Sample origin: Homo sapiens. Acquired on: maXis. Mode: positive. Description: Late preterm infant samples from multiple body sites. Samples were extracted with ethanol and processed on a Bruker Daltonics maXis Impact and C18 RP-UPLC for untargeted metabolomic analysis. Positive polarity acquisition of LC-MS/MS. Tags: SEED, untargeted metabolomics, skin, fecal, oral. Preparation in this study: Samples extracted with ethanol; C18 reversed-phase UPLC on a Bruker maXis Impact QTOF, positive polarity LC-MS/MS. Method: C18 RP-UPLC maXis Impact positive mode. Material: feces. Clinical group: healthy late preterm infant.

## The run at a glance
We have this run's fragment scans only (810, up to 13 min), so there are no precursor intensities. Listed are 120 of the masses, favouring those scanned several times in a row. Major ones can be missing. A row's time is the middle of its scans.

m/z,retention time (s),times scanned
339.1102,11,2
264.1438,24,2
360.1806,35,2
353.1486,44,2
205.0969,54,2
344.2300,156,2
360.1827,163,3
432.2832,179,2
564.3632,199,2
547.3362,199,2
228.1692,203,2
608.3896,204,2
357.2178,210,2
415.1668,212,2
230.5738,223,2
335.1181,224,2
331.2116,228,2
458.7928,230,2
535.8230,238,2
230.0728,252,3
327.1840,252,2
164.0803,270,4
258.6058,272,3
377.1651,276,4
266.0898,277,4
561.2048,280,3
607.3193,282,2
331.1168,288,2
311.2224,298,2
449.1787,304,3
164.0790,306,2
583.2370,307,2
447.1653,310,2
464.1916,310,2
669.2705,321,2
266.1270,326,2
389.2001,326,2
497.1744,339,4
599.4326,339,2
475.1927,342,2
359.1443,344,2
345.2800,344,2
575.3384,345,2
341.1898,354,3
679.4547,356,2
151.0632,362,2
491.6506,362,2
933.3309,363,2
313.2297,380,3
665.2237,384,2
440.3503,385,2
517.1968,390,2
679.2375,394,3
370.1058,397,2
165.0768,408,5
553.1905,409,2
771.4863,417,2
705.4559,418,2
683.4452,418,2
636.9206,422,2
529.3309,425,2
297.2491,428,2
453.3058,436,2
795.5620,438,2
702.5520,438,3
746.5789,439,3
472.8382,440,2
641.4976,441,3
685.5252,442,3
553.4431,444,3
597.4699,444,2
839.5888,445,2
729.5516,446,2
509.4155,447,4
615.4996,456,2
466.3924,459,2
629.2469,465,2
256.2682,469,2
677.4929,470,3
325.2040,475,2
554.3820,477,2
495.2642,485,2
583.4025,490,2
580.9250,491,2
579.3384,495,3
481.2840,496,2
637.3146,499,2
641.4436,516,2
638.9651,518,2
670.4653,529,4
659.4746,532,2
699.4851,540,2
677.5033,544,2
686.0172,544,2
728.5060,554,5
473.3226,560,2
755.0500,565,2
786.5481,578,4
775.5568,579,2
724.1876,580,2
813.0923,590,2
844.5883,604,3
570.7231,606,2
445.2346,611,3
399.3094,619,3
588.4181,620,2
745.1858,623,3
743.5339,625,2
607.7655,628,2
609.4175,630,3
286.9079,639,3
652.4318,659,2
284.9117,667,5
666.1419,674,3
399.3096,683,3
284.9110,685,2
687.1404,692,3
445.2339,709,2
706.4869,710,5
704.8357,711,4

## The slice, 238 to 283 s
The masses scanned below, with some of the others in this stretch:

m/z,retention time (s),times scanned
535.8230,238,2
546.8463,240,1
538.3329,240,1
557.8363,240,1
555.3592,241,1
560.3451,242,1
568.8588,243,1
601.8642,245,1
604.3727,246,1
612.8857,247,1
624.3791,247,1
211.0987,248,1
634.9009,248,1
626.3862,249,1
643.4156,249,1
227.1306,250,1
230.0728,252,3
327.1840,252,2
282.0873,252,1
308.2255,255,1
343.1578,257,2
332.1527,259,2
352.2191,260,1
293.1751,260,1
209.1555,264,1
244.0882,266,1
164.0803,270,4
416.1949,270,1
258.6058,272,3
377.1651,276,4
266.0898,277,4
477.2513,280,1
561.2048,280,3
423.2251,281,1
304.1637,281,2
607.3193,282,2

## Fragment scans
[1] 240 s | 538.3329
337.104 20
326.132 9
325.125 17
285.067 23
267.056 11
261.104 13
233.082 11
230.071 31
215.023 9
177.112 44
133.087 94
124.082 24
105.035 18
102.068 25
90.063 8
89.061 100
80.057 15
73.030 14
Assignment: Small ions: 89.061 C4H9O2+, 73.030 C3H5O2+. Often a marker: 89.061 (polyethylene glycol unit); isomers are possible. No confident formula. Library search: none.

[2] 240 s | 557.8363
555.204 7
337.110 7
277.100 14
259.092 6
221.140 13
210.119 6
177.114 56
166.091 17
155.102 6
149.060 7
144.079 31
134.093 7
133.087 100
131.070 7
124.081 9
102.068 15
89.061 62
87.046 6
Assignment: Small ions: 89.061 C4H9O2+, 87.046 C4H7O2+. Often a marker: 89.061 (polyethylene glycol unit); isomers are possible. No confident formula. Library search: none.

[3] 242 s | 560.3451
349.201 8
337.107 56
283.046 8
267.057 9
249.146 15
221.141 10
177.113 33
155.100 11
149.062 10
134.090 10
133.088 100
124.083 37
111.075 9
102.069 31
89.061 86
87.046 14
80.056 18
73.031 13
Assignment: Small ions: 89.061 C4H9O2+, 87.046 C4H7O2+. Often a marker: 89.061 (polyethylene glycol unit); isomers are possible. No confident formula. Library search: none.

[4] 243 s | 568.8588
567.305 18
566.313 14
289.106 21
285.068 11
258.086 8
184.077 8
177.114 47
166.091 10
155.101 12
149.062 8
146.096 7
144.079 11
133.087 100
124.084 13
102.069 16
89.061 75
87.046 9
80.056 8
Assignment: Small ions: 89.061 C4H9O2+, 87.046 C4H7O2+. Often a marker: 89.061 (polyethylene glycol unit); isomers are possible. No confident formula. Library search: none.

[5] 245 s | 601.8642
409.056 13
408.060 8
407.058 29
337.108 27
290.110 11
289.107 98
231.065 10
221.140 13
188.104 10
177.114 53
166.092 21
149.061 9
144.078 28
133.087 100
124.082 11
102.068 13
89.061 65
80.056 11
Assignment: Small ions: 89.061 C4H9O2+. Often a marker: 89.061 (polyethylene glycol unit); isomers are possible. No confident formula. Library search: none.

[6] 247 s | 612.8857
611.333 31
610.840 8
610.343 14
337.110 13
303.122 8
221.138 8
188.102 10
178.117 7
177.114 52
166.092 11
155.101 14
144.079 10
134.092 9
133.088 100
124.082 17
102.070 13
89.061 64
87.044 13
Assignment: Small ions: 89.061 C4H9O2+, 87.044 C4H7O2+. Often a marker: 89.061 (polyethylene glycol unit); isomers are possible. No confident formula. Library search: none.

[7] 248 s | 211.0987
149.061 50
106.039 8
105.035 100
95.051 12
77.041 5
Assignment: [M+H]+ of C11H14O4, probably 2-(2-Hydroxyethoxy)ethyl benzoate, O=C(OCCOCCO)c1ccccc1. Estimated probability 0.75.
Fragment ions:
  m/z 149.061 C9H9O2+
  m/z 105.035 C7H5O+ benzoyl
  m/z 95.051 C6H7O+
  m/z 77.041 C6H5+ phenyl
Chance of each structure for C11H14O4 [M+H]+:
  2-(2-Hydroxyethoxy)ethyl benzoate, O=C(OCCOCCO)c1ccccc1 0.75
  other 0.25

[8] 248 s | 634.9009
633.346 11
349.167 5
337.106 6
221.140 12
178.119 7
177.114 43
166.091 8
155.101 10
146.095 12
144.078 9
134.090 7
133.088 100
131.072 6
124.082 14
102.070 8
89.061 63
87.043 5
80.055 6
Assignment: Small ions: 89.061 C4H9O2+, 87.043 C4H7O2+. Often a marker: 89.061 (polyethylene glycol unit); isomers are possible. No confident formula. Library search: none.

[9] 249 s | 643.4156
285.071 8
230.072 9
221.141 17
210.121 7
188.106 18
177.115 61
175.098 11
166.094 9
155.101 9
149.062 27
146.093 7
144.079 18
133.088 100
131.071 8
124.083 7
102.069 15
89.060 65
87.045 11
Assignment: Small ions: 89.060 C4H9O2+, 87.045 C4H7O2+. Often a marker: 89.060 (polyethylene glycol unit); isomers are possible. No confident formula. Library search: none.

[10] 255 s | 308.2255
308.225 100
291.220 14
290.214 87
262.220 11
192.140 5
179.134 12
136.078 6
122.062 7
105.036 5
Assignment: C18H30NO3+; most likely C18H29NO3 as [M+H]+. No structure assigned. This scan alone may not settle the call. Estimated probability 0.88.
Fragment ions:
  m/z 308.225 C18H30NO3+ (precursor)
  m/z 290.214 C18H28NO2+
  m/z 192.140 C12H18NO+
  m/z 122.062 C7H8NO+

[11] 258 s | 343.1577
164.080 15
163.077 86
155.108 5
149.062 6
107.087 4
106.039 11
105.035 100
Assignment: Tentatively Di(propylene glycol) dibenzoate, CC(COCC(C)OC(=O)c1ccccc1)OC(=O)c1ccccc1 (C20H22O5, [M+H]+). Estimated probability 0.58.
Fragment ions:
  m/z 163.077 C10H11O2+
  m/z 155.108 C9H15O2+
  m/z 107.087 C8H11+
  m/z 105.035 C7H5O+
Chance of each structure for C20H22O5 [M+H]+:
  Di(propylene glycol) dibenzoate, CC(COCC(C)OC(=O)c1ccccc1)OC(=O)c1ccccc1 0.58
  2-(2-benzoyloxypropoxy)propyl benzoate, CC(COC(=O)c1ccccc1)OCC(C)OC(=O)c1ccccc1 0.11
  3-(3-benzoyloxypropoxy)propyl benzoate, O=C(OCCCOCCCOC(=O)c1ccccc1)c1ccccc1 0.10
  2-(1-benzoyloxypropan-2-yloxy)propyl benzoate, CC(COC(=O)c1ccccc1)OC(C)COC(=O)c1ccccc1 0.09
  other 0.12

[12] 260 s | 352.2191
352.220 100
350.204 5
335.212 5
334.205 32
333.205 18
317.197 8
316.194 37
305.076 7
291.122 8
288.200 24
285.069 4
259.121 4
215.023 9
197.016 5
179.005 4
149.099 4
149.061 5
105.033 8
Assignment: Best ion formula, uncertain: C16H31N3NaO4+. The call may need more than this one scan.

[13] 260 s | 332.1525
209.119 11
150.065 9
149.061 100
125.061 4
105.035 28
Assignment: [M+NH4]+ of C18H18O5, probably Diethylene glycol dibenzoate, O=C(OCCOCCOC(=O)c1ccccc1)c1ccccc1. This scan alone may not settle the call. Estimated probability 0.85.
Fragment ions:
  m/z 209.119 C12H17O3+
  m/z 149.061 C9H9O2+
  m/z 125.061 C7H9O2+
  m/z 105.035 C7H5O+ benzoyl
Chance of each structure for C18H18O5 [M+NH4]+:
  Diethylene glycol dibenzoate, O=C(OCCOCCOC(=O)c1ccccc1)c1ccccc1 0.85
  other 0.15

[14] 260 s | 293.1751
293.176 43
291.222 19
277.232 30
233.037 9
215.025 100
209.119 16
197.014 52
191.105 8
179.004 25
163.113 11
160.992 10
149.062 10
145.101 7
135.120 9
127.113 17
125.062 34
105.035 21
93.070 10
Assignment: C17H25O4+; most likely C17H24O4 as [M+H]+. No structure assigned. Some main peaks are unassigned, so the spectrum may be mixed.

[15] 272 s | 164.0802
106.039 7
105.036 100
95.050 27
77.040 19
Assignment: Best ion formula, uncertain: C10H11O2+. What was isolated is the M+1 isotope of that ion.

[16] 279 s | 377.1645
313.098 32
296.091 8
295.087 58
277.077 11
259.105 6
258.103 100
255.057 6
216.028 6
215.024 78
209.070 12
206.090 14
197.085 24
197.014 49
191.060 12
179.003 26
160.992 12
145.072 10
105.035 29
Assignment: Candidate ion formulas, none certain: C18H25N4O3S+ 0.14. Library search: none.

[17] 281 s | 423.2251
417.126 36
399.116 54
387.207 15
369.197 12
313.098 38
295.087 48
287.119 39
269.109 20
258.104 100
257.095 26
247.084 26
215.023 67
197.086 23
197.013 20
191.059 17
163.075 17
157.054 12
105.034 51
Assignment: Neutral losses: 2 H2O to 387.207, 3 H2O to 369.197. No confident formula. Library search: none.

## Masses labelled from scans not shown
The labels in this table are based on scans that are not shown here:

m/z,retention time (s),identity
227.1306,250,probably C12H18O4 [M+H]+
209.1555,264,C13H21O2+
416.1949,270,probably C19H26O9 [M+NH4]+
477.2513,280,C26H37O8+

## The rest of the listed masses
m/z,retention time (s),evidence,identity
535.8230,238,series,"probably an ethoxylated polymer, in a series with steps of C2H4O"
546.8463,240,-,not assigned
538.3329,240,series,"probably an ethoxylated polymer, in a series with steps of C2H4O"
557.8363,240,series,"probably an ethoxylated polymer, in a series with steps of C2H4O"
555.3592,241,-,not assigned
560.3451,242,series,"probably an ethoxylated polymer, in a series with steps of C2H4O"
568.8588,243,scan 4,not assigned
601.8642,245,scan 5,not assigned
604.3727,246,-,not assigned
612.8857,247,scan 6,not assigned
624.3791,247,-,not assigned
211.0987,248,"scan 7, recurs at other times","likely 2-(2-Hydroxyethoxy)ethyl benzoate, C11H14O4 [M+H]+, usually a lab contaminant (perhaps background, or a peak's tail)"
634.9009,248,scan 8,not assigned
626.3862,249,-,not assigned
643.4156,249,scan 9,not assigned
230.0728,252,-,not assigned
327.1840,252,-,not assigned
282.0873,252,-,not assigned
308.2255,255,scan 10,probably C18H29NO3 [M+H]+
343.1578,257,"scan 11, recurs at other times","tentatively Di(propylene glycol) dibenzoate, C20H22O5 [M+H]+, usually a lab contaminant (perhaps background, or a peak's tail)"
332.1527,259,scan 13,"likely Diethylene glycol dibenzoate, C18H18O5 [M+NH4]+, usually a lab contaminant"
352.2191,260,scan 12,tentatively C16H31N3NaO4+
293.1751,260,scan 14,probably C17H24O4 [M+H]+ (the spectrum may be mixed)
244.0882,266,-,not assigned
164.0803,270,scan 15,perhaps an isotope peak of C10H11O2+
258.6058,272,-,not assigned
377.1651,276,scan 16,not assigned
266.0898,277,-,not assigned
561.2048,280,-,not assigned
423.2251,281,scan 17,not assigned
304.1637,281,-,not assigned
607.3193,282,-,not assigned